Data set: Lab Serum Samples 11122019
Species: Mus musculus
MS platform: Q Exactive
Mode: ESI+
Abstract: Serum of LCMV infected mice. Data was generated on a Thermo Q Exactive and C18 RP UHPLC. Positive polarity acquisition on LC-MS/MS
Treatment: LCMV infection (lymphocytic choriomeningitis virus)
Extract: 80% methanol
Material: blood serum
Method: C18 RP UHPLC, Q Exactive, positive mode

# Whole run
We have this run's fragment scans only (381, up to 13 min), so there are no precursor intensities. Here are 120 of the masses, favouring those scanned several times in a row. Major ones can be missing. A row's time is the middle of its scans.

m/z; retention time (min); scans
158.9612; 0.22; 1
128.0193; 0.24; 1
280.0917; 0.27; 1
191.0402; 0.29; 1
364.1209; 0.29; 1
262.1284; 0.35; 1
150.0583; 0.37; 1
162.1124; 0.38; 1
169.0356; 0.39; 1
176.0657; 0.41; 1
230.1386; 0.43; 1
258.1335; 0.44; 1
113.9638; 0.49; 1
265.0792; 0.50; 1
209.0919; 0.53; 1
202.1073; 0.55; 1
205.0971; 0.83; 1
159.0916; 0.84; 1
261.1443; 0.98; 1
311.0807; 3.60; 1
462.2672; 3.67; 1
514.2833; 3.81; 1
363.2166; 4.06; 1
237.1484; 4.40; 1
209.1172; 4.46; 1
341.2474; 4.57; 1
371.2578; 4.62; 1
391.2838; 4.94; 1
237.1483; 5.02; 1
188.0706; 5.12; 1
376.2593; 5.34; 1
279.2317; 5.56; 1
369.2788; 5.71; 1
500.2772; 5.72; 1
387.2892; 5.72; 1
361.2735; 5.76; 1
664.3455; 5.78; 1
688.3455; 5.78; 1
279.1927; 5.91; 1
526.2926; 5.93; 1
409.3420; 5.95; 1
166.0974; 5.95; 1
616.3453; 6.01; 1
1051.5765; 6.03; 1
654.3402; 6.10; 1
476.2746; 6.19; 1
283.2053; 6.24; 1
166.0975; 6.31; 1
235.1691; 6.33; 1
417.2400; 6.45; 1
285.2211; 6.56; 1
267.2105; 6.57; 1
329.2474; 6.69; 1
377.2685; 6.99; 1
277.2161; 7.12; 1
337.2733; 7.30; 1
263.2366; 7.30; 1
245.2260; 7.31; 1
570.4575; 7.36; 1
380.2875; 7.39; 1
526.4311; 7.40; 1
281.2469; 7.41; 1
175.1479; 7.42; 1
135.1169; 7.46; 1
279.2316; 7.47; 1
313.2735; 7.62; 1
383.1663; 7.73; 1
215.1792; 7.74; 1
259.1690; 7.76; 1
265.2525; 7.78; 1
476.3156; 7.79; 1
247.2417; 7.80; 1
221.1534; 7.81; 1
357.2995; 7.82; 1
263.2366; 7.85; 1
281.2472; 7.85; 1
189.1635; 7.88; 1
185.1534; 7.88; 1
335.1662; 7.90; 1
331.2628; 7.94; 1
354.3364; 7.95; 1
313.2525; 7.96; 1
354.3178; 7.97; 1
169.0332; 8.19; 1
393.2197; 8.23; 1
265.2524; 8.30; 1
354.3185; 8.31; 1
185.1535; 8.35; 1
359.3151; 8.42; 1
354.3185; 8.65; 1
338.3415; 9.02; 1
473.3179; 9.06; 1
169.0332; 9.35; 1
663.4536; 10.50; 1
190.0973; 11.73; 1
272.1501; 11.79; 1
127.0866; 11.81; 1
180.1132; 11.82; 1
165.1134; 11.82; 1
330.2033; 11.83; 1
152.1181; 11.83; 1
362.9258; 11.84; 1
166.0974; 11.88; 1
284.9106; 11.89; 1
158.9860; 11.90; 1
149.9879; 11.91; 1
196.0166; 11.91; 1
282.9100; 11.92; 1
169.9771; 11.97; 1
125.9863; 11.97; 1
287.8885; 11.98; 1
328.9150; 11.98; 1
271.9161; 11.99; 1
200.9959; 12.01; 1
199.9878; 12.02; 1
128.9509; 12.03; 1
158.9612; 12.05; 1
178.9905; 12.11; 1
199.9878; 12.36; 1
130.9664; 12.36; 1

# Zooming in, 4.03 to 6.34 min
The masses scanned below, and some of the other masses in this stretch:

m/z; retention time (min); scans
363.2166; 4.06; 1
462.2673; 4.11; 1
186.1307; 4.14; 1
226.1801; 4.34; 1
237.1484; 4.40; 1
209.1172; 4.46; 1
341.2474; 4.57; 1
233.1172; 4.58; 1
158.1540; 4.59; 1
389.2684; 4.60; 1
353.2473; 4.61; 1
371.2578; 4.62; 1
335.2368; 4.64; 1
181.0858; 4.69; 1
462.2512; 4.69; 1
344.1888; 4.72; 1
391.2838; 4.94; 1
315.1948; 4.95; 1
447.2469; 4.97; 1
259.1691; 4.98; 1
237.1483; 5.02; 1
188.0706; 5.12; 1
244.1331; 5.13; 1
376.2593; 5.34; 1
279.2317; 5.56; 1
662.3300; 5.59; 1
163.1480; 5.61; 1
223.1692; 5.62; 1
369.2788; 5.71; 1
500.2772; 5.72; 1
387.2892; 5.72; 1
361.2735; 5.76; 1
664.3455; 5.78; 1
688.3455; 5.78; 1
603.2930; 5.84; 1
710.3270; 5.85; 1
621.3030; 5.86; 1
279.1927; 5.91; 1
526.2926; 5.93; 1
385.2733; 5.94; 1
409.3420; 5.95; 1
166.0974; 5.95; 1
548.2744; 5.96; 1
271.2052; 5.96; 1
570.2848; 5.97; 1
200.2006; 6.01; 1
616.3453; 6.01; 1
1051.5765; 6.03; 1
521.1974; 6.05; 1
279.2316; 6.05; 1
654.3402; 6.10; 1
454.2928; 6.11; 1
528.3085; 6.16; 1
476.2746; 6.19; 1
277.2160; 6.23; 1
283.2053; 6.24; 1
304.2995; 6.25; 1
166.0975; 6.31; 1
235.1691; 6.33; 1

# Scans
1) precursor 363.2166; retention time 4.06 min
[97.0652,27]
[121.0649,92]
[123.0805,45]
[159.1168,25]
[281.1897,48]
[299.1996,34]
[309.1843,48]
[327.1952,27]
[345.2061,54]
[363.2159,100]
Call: Ion C21H31O5+, likely [M+H]+ of C21H30O5; structure open. Class: Steroids and steroid derivatives.
Peak assignments: 97.0652: C6H9O+ | 121.0649: C8H9O+ | 123.0805: C8H11O+ | 159.1168: C12H15+ | 281.1897: C20H25O+ | 327.1952: C21H27O3+ loss of 2 H2O | 345.2061: C21H29O4+ loss of H2O | 363.2159: precursor
Candidates for C21H30O5 [M+H]+, with the chance of each: Hydrocortisone, CC12CCC(=O)C=C1CCC1C2C(O)CC2(C)C1CCC2(O)C(=O)CO: 0.13 | 6-Hydroxycorticosterone, CC12CCC(=O)C=C1C(O)CC1C2C(O)CC2(C)C(C(=O)CO)CCC12: 0.07 | CC12CCC(=O)C=C1CCC1C2C(O)CC2(C=O)C(C(O)CO)CCC12: 0.06 | CC12CCC(=O)C=C1CCC1C2C(O)CC2(C)C(C(=O)C(O)O)CCC12: 0.05 | something else: 0.69

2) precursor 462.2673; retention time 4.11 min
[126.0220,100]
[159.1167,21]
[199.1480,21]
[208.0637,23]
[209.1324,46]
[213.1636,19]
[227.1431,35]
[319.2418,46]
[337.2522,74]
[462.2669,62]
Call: Tentative composition C26H40NO4S+.
Peak assignments: 126.0220: C2H8NO3S+ | 159.1167: C12H15+ | 199.1480: C15H19+ | 208.0637: C7H14NO4S+ | 209.1324: C16H17+ | 213.1636: C16H21+ | 227.1431: C16H19O+ | 319.2418: C24H31+ | 337.2522: C24H33O+ | 462.2669: precursor

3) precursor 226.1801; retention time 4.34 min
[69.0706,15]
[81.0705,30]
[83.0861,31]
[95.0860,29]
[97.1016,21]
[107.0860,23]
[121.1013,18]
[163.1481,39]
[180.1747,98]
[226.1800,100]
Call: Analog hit: FA 13:1;O2 | [M+H-H2O]+ | delta -0.9840 | +HN -O. Ion formula C13H24NO2+. Suggests O replaced by NH (such as acid to amide). Treat the relationship as a lead only.
Peak assignments: 69.0706: C5H9+ | 81.0705: C6H9+ | 83.0861: C6H11+ | 95.0860: C7H11+ | 97.1016: C7H13+ | 107.0860: C8H11+ | 121.1013: C9H13+ | 163.1481: C12H19+ loss of CH5NO2 | 180.1747: C12H22N+ loss of CH2O2 | 226.1800: precursor

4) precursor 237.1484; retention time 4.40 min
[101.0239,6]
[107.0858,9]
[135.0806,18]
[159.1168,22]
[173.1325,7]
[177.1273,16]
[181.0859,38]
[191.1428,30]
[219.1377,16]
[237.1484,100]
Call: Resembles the [M+H]+ spectrum of Terrecyclic Acid (C=C1C(=O)CC2C3CCC(C(=O)O)C12CC3(C)C, m/z 249.1485); the precursor differs by -C. Ion C14H21O3+, neutral C14H20O3. The scaffold is a hypothesis.
Peak assignments: 107.0858: C8H11+ | 135.0806: C9H11O+ | 159.1168: C12H15+ loss of C2H6O3 | 173.1325: C13H17+ loss of CH2O2 + H2O | 177.1273: C12H17O+ loss of C2H4O2 | 181.0859: C10H13O3+ loss of C4H8 | 191.1428: C13H19O+ loss of CH2O2 | 219.1377: C14H19O2+ loss of H2O | 237.1484: precursor

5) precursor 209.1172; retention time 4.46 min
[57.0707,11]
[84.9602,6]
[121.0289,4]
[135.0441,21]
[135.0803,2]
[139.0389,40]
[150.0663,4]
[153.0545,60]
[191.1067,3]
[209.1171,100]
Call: Composition C12H17O3+; not identified further.
Peak assignments: 57.0707: C4H9+ | 121.0289: C7H5O2+ loss of C5H12O | 135.0441: C8H7O2+ loss of C4H10O | 139.0389: C7H7O3+ loss of C5H10 | 153.0545: C8H9O3+ loss of C4H8 | 191.1067: C12H15O2+ loss of H2O | 209.1171: precursor

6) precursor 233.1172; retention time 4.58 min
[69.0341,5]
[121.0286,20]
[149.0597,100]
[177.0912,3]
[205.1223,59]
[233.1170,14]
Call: Composition C14H17O3+; not identified further. Class: Organooxygen compounds.
Peak assignments: 69.0341: C4H5O+ | 121.0286: C7H5O2+ | 149.0597: C9H9O2+ loss of C5H8O | 205.1223: C13H17O2+ loss of CO | 233.1170: precursor

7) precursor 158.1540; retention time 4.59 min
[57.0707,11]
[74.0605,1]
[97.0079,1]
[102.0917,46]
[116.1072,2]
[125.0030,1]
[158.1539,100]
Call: Ion C9H20NO+, likely [M+H]+ of C9H19NO; structure open.
Peak assignments: 57.0707: C4H9+ | 102.0917: C5H12NO+ loss of C4H8 | 158.1539: precursor

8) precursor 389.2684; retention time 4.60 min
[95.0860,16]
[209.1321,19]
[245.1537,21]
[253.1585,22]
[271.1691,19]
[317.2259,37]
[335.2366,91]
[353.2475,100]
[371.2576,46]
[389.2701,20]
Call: Composition C24H37O4+; not identified further. Class: Steroids and steroid derivatives.
Peak assignments: 95.0860: C7H11+ | 209.1321: C16H17+ | 245.1537: C16H21O2+ | 271.1691: C18H23O2+ | 317.2259: C24H29+ | 335.2366: C24H31O+ loss of 3 H2O | 353.2475: C24H33O2+ loss of 2 H2O | 371.2576: C24H35O3+ loss of H2O | 389.2701: precursor

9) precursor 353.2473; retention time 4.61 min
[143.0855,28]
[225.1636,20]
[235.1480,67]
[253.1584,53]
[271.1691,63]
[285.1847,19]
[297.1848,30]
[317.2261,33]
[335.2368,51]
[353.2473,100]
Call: Composition C24H33O2+; not identified further. Class: Steroids and steroid derivatives.
Peak assignments: 143.0855: C11H11+ | 225.1636: C17H21+ | 235.1480: C18H19+ | 253.1584: C18H21O+ | 271.1691: C18H23O2+ loss of C6H10 | 285.1847: C19H25O2+ loss of C5H8 | 297.1848: C20H25O2+ loss of C4H8 | 317.2261: C24H29+ loss of 2 H2O | 335.2368: C24H31O+ loss of H2O | 353.2473: precursor

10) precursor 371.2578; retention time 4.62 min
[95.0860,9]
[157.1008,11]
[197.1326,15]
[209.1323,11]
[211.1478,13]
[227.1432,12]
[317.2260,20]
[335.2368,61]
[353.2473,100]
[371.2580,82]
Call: Composition C24H35O3+; not identified further. Class: Steroids and steroid derivatives.
Peak assignments: 95.0860: C7H11+ | 157.1008: C12H13+ | 197.1326: C15H17+ | 209.1323: C16H17+ | 211.1478: C16H19+ | 227.1432: C16H19O+ | 317.2260: C24H29+ loss of 3 H2O | 335.2368: C24H31O+ loss of 2 H2O | 353.2473: C24H33O2+ loss of H2O | 371.2580: precursor

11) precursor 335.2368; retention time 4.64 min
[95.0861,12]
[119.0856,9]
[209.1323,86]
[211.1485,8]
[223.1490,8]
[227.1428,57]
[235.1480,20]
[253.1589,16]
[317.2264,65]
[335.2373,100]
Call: Tentative composition C24H31O+. May be an in-source fragment.
Peak assignments: 95.0861: C7H11+ | 119.0856: C9H11+ | 209.1323: C16H17+ | 211.1485: C16H19+ | 223.1490: C17H19+ | 227.1428: C16H19O+ | 235.1480: C18H19+ | 253.1589: C18H21O+ loss of C6H10 | 317.2264: C24H29+ loss of H2O | 335.2373: precursor

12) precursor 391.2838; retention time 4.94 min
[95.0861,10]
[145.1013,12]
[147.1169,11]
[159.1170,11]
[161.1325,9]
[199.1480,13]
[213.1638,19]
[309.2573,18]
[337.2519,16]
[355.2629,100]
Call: Putatively cholic acid (C24H40O5, [M+H-H2O]+): CC(CCC(=O)O)C1CCC2C3C(O)CC4CC(O)CCC4(C)C3CC(O)C12C.
Peak assignments: 95.0861: C7H11+ | 145.1013: C11H13+ | 147.1169: C11H15+ | 159.1170: C12H15+ | 161.1325: C12H17+ | 199.1480: C15H19+ | 213.1638: C16H21+ | 309.2573: C23H33+ | 355.2629: C24H35O2+ loss of 2 H2O

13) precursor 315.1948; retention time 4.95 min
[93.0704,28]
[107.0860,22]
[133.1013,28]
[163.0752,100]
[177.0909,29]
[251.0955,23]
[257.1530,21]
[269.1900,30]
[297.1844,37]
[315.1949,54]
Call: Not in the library, but it fragments like 3,8,12,16-tetramethyl-7,18-dioxatricyclo[13.3.0.06,8]octadeca-2,11,15-trien-17-one (CC1=CCCC2(C)OC2CCC(C)=CC2OC(=O)C(C)=C2CC1) offset by -2.0157 = -H2. That gives C20H26O3 ([M+H]+). The formula is firmer than the structure.
Peak assignments: 93.0704: C7H9+ | 107.0860: C8H11+ | 133.1013: C10H13+ | 163.0752: C10H11O2+ | 177.0909: C11H13O2+ | 269.1900: C19H25O+ loss of CH2O2 | 297.1844: C20H25O2+ loss of H2O | 315.1949: precursor

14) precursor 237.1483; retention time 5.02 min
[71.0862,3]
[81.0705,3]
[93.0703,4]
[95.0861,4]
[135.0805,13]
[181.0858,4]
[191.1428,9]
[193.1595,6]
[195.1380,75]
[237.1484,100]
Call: Composition C14H21O3+; not identified further.
Peak assignments: 71.0862: C5H11+ | 81.0705: C6H9+ | 93.0703: C7H9+ | 95.0861: C7H11+ | 135.0805: C9H11O+ | 181.0858: C10H13O3+ loss of C4H8 | 191.1428: C13H19O+ loss of CH2O2 | 193.1595: C13H21O+ loss of CO2 | 195.1380: C12H19O2+ loss of C2H2O | 237.1484: precursor

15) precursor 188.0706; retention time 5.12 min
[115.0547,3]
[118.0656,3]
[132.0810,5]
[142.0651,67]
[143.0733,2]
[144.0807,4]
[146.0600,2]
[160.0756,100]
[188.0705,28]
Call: Composition C11H10NO2+; not identified further.
Peak assignments: 132.0810: C9H10N+ loss of C2O2 | 142.0651: C10H8N+ loss of CH2O2 | 144.0807: C10H10N+ loss of CO2 | 160.0756: C10H10NO+ loss of CO | 188.0705: precursor

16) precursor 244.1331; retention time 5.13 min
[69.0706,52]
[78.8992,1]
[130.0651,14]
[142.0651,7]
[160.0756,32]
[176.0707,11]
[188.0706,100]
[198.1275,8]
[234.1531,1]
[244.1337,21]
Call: Ion C15H18NO2+, likely [M+H]+ of C15H17NO2; structure open.
Peak assignments: 69.0706: C5H9+ | 130.0651: C9H8N+ | 142.0651: C10H8N+ | 160.0756: C10H10NO+ loss of C5H8O | 176.0707: C10H10NO2+ loss of C5H8 | 188.0706: C11H10NO2+ loss of C4H8 | 198.1275: C14H16N+ loss of CH2O2 | 244.1337: precursor
Candidates for C15H17NO2 [M+H]+, with the chance of each: Monaprenylindole A, CC(C)=CCc1ccc2c(CC(=O)O)c[nH]c2c1: 0.10 | CC(C)=CCOC(=O)Cc1c[nH]c2ccccc12 (in silico): 0.06 | something else: 0.84

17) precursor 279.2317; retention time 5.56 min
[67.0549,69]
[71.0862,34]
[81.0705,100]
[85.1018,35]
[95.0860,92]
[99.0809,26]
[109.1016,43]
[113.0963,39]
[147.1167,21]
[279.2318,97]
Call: Composition C18H31O2+; not identified further.
Peak assignments: 67.0549: C5H7+ | 71.0862: C5H11+ | 81.0705: C6H9+ | 85.1018: C6H13+ | 95.0860: C7H11+ | 99.0809: C6H11O+ | 109.1016: C8H13+ | 113.0963: C7H13O+ | 147.1167: C11H15+ | 279.2318: precursor

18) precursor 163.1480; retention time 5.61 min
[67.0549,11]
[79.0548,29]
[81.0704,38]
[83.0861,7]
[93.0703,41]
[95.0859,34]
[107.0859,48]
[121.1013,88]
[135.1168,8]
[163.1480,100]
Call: Composition C12H19+; not identified further.
Peak assignments: 67.0549: C5H7+ loss of C7H12 | 79.0548: C6H7+ loss of C6H12 | 81.0704: C6H9+ loss of C6H10 | 83.0861: C6H11+ loss of C6H8 | 93.0703: C7H9+ loss of C5H10 | 95.0859: C7H11+ loss of C5H8 | 107.0859: C8H11+ loss of C4H8 | 121.1013: C9H13+ loss of C3H6 | 135.1168: C10H15+ loss of C2H4 | 163.1480: precursor

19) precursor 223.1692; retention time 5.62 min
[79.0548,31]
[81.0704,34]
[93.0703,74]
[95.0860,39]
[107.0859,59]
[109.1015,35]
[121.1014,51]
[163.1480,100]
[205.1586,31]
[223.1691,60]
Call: Composition C14H23O2+; not identified further.
Peak assignments: 79.0548: C6H7+ | 81.0704: C6H9+ | 93.0703: C7H9+ | 95.0860: C7H11+ | 107.0859: C8H11+ | 109.1015: C8H13+ | 121.1014: C9H13+ | 163.1480: C12H19+ loss of C2H4O2 | 205.1586: C14H21O+ loss of H2O | 223.1691: precursor

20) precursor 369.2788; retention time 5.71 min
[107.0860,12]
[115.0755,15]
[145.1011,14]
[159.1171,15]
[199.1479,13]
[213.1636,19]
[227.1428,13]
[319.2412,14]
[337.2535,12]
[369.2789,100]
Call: Composition C25H37O2+; not identified further. Class: Steroids and steroid derivatives.
Peak assignments: 107.0860: C8H11+ | 115.0755: C6H11O2+ | 145.1011: C11H13+ | 159.1171: C12H15+ | 199.1479: C15H19+ | 213.1636: C16H21+ | 227.1428: C16H19O+ | 337.2535: C24H33O+ loss of CH4O | 369.2789: precursor

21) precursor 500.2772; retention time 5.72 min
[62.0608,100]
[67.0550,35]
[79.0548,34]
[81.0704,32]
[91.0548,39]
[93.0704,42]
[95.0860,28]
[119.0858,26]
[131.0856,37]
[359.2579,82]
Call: LPE 20:5, C25H42NO7P, [M+H]+; lysophosphatidylethanolamine by its class-specific fragments.
Peak assignments: 62.0608: C2H8NO+ | 67.0550: C5H7+ | 79.0548: C6H7+ | 81.0704: C6H9+ | 91.0548: C7H7+ | 93.0704: C7H9+ | 95.0860: C7H11+ | 119.0858: C9H11+ | 131.0856: C10H11+ | 359.2579: C23H35O3+

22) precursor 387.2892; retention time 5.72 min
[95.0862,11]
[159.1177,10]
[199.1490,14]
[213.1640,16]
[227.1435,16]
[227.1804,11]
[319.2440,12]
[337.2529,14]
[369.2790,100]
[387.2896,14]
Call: Composition C25H39O3+; not identified further. Class: Steroids and steroid derivatives.
Peak assignments: 95.0862: C7H11+ | 159.1177: C12H15+ | 199.1490: C15H19+ | 213.1640: C16H21+ | 227.1435: C16H19O+ | 227.1804: C17H23+ | 337.2529: C24H33O+ | 369.2790: C25H37O2+ loss of H2O | 387.2896: precursor

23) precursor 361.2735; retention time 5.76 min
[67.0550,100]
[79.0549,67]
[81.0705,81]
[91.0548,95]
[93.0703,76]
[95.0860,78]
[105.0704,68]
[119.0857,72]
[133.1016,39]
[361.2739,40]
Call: Composition C23H37O3+; not identified further.
Peak assignments: 67.0550: C5H7+ | 79.0549: C6H7+ | 81.0705: C6H9+ | 91.0548: C7H7+ | 93.0703: C7H9+ | 95.0860: C7H11+ | 105.0704: C8H9+ | 119.0857: C9H11+ | 133.1016: C10H13+ | 361.2739: precursor

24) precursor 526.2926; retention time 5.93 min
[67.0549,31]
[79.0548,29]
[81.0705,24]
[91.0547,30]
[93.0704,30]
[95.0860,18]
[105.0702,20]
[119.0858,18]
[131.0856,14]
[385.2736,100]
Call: Lipid: LPE 22:6 (C27H44NO7P, [M+H]+).
Peak assignments: 67.0549: C5H7+ | 79.0548: C6H7+ | 81.0705: C6H9+ | 91.0547: C7H7+ | 93.0704: C7H9+ | 95.0860: C7H11+ | 105.0702: C8H9+ | 119.0858: C9H11+ | 131.0856: C10H11+ | 385.2736: C25H37O3+

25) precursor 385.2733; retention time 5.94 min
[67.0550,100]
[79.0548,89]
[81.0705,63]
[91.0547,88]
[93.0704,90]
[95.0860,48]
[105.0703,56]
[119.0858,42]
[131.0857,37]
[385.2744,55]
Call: Composition C25H37O3+; not identified further. May be an in-source fragment.
Peak assignments: 67.0550: C5H7+ | 79.0548: C6H7+ | 81.0705: C6H9+ | 91.0547: C7H7+ | 93.0704: C7H9+ | 95.0860: C7H11+ | 105.0703: C8H9+ | 119.0858: C9H11+ | 131.0857: C10H11+ | 385.2744: precursor

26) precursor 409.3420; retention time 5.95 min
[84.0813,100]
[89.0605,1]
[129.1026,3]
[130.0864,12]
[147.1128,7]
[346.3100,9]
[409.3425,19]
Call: Ion C24H45N2O3+, likely [M+H]+ of C24H44N2O3; structure open. Class: Carboxylic acids and derivatives.
Peak assignments: 84.0813: C5H10N+ | 130.0864: C6H12NO2+ | 147.1128: C6H15N2O2+ | 346.3100: C23H40NO+ loss of CH5NO2 | 409.3425: precursor

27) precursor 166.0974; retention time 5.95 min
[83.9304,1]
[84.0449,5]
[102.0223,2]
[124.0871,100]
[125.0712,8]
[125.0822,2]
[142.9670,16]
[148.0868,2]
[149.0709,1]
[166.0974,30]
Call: Ion C8H12N3O+, likely [M+H]+ of C8H11N3O; structure open.
Peak assignments: 84.0449: C4H6NO+ loss of C4H6N2 | 124.0871: C6H10N3+ loss of C2H2O | 125.0712: C6H9N2O+ loss of C2H3N | 166.0974: precursor

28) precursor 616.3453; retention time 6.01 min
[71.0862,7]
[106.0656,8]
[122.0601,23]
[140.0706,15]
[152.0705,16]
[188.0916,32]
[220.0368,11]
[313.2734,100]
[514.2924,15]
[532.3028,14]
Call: Ion C27H55NO12P+, likely [M+H]+ of C27H54NO12P; structure open.
Peak assignments: 71.0862: C5H11+ | 106.0656: C7H8N+ | 122.0601: C7H8NO+ | 140.0706: C7H10NO2+ | 152.0705: C8H10NO2+ | 188.0916: C8H14NO4+ | 220.0368: C7H11NO5P+ | 313.2734: C19H37O3+ | 514.2924: C26H45NO7P+ | 532.3028: C26H47NO8P+
Candidates for C27H54NO12P [M+H]+, with the chance of each: CCCCCCCCCCCCCCCC(=O)OCC(O)COP(=O)(O)OCCNCC1(O)OCC(O)C(O)C1O: 0.24 | CCCCCCCCCCCCCCCC(=O)OC(CO)COP(=O)(O)OCCNCC1(O)OCC(O)C(O)C1O: 0.09 | something else: 0.67

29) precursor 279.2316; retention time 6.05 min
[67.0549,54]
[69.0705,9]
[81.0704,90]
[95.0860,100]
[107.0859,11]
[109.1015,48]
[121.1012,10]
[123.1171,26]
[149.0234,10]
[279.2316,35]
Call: Composition C18H31O2+; not identified further. Class: Fatty Acyls.
Peak assignments: 67.0549: C5H7+ | 69.0705: C5H9+ | 81.0704: C6H9+ | 95.0860: C7H11+ | 107.0859: C8H11+ | 109.1015: C8H13+ | 121.1012: C9H13+ | 123.1171: C9H15+ | 279.2316: precursor

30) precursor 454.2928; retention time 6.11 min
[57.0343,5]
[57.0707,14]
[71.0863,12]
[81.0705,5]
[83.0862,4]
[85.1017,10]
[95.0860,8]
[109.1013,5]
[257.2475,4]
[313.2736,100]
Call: [M+H]+ of LPE 16:0, C21H44NO7P (rule-based lipid annotation).
Peak assignments: 57.0343: C3H5O+ | 57.0707: C4H9+ | 71.0863: C5H11+ | 81.0705: C6H9+ | 83.0862: C6H11+ | 85.1017: C6H13+ | 95.0860: C7H11+ | 109.1013: C8H13+ | 257.2475: C16H33O2+ | 313.2736: C19H37O3+

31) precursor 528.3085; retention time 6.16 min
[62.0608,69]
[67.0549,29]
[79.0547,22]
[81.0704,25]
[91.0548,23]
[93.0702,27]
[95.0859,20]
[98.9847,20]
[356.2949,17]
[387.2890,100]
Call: lysophosphatidylethanolamine; LPE 22:5; C27H46NO7P; [M+H]+.
Peak assignments: 62.0608: C2H8NO+ | 67.0549: C5H7+ | 79.0547: C6H7+ | 81.0704: C6H9+ | 91.0548: C7H7+ | 93.0702: C7H9+ | 95.0859: C7H11+ | 98.9847: H4O4P+ | 356.2949: C24H38NO+ | 387.2890: C25H39O3+

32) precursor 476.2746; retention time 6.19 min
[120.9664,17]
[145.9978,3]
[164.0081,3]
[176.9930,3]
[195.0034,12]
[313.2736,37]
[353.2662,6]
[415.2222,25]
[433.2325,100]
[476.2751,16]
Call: Appears at about the same time as scan 30, and the two masses fit one molecule, C21H44NO7P, as [M+H]+ there and [M+Na]+ here. [M+Na]+ of LPE 16:0, C21H44NO7P; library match, given at the level the spectrum supports.
Peak assignments: 145.9978: C2H6NNaO3P+ | 164.0081: C2H8NNaO4P+ | 176.9930: C3H7NaO5P+ | 195.0034: C3H9NaO6P+ | 313.2736: C19H37O3+ | 353.2662: C19H38NaO4+ | 415.2222: C19H37NaO6P+ loss of C2H7NO | 433.2325: C19H39NaO7P+ loss of C2H5N | 476.2751: precursor

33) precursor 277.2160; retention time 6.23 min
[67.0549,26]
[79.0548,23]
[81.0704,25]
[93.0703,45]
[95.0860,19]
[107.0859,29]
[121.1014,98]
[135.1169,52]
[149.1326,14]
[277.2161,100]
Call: Composition C18H29O2+; not identified further.
Peak assignments: 67.0549: C5H7+ | 79.0548: C6H7+ | 81.0704: C6H9+ | 93.0703: C7H9+ | 95.0860: C7H11+ | 107.0859: C8H11+ | 121.1014: C9H13+ | 135.1169: C10H15+ | 149.1326: C11H17+ | 277.2161: precursor

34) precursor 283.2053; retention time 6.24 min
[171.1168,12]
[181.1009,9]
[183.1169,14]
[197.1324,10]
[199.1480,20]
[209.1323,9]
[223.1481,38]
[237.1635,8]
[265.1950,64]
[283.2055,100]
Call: Composition C20H27O+; not identified further.
Peak assignments: 171.1168: C13H15+ | 181.1009: C14H13+ | 183.1169: C14H15+ | 197.1324: C15H17+ loss of C5H10O | 199.1480: C15H19+ loss of C5H8O | 209.1323: C16H17+ loss of C4H10O | 223.1481: C17H19+ loss of C3H8O | 237.1635: C18H21+ loss of C2H6O | 265.1950: C20H25+ loss of H2O | 283.2055: precursor

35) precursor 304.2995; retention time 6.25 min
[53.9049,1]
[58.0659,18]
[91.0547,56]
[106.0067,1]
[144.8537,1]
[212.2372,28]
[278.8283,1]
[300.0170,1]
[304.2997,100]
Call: Benzododecinium, CCCCCCCCCCCC[N+](C)(C)Cc1ccccc1 or a close isomer (C21H38N, [M]+). Class: Benzene and substituted derivatives.
Peak assignments: 58.0659: C3H8N+ | 91.0547: C7H7+ | 212.2372: C14H30N+ loss of C7H8 | 304.2997: precursor

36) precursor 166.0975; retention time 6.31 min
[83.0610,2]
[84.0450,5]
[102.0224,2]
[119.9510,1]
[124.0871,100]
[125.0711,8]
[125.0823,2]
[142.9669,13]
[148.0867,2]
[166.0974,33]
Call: Ion C8H12N3O+, likely [M+H]+ of C8H11N3O; structure open.
Peak assignments: 84.0450: C4H6NO+ loss of C4H6N2 | 124.0871: C6H10N3+ loss of C2H2O | 125.0711: C6H9N2O+ loss of C2H3N | 166.0974: precursor
Candidates for C8H11N3O [M+H]+, with the chance of each: N-(2,5-dimethylpyrimidin-4-yl)acetamide, CC(=O)Nc1nc(C)ncc1C (in silico): 0.08 | N-(4,6-dimethylpyrimidin-2-yl)acetamide, CC(=O)Nc1nc(C)cc(C)n1: 0.04 | something else: 0.88

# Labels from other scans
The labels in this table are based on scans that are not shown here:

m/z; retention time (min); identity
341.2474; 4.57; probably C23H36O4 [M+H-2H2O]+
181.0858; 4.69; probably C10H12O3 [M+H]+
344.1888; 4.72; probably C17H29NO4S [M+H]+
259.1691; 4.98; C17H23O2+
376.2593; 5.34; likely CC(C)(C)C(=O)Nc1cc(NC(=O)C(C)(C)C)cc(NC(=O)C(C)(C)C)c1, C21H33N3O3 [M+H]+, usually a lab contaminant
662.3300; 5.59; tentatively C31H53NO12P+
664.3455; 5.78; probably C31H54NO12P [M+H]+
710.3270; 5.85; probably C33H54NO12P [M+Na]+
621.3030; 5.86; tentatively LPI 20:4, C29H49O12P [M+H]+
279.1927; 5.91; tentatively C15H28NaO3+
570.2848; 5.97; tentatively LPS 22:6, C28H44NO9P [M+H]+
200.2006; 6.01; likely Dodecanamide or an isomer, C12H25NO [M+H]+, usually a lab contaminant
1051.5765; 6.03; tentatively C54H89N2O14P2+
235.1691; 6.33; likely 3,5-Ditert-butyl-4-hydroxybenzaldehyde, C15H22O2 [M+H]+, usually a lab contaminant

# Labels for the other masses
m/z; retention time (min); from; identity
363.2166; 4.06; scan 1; probably C21H30O5 [M+H]+
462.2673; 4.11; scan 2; tentatively C26H40NO4S+
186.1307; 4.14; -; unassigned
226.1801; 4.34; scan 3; C13H24NO2+
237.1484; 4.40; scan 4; probably C14H20O3 [M+H]+
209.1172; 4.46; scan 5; C12H17O3+
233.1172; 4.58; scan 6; C14H17O3+
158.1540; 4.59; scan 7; probably C9H19NO [M+H]+
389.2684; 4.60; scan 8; C24H37O4+
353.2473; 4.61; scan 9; C24H33O2+
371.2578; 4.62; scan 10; C24H35O3+
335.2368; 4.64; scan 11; tentatively C24H31O+
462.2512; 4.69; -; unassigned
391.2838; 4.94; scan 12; putatively cholic acid, C24H40O5 [M+H-H2O]+
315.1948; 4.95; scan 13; probably C20H26O3 [M+H]+
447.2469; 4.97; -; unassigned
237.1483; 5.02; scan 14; C14H21O3+
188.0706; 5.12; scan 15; C11H10NO2+
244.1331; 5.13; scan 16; probably C15H17NO2 [M+H]+
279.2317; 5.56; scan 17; C18H31O2+
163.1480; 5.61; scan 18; C12H19+
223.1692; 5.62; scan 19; C14H23O2+
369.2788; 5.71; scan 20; C25H37O2+
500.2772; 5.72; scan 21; LPE 20:5, C25H42NO7P [M+H]+
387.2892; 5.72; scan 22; C25H39O3+
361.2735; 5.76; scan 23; C23H37O3+
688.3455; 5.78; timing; probably [M+H]+ of the molecule that gives 710.3270 (C33H54NO12P)
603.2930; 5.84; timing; probably [M+H-H2O]+ of the molecule that gives 621.3030 (tentatively LPI 20:4)
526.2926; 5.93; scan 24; LPE 22:6, C27H44NO7P [M+H]+
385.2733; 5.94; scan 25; C25H37O3+
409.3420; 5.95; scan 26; probably C24H44N2O3 [M+H]+
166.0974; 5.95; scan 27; probably C8H11N3O [M+H]+
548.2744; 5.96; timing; probably [M+Na]+ of the molecule that gives 526.2926 (LPE 22:6)
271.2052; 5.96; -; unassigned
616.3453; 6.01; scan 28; probably C27H54NO12P [M+H]+
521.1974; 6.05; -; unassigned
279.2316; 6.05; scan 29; C18H31O2+
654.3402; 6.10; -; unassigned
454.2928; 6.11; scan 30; LPE 16:0, C21H44NO7P [M+H]+
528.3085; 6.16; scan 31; LPE 22:5, C27H46NO7P [M+H]+
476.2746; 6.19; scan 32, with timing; probably [M+Na]+ of the molecule that gives 454.2928 (LPE 16:0)
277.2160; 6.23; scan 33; C18H29O2+
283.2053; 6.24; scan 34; C20H27O+
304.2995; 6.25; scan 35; Benzododecinium or an isomer, C21H38N [M]+, usually a lab contaminant
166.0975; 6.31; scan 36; probably C8H11N3O [M+H]+

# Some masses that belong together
- At 5.85 min, 2 masses probably come from one molecule, C33H54NO12P: 710.3270 [M+Na]+ and 688.3455 [M+H]+.
- At 5.86 min, 2 masses probably come from one molecule, tentatively LPI 20:4 (C29H49O12P): 621.3030 [M+H]+ and 603.2930 [M+H-H2O]+.
- At 5.93 min, 2 masses probably come from one molecule, LPE 22:6 (C27H44NO7P): 526.2926 [M+H]+ and 548.2744 [M+Na]+.
- At 6.11 min, 2 masses probably come from one molecule, LPE 16:0 (C21H44NO7P): 454.2928 [M+H]+ and 476.2746 [M+Na]+.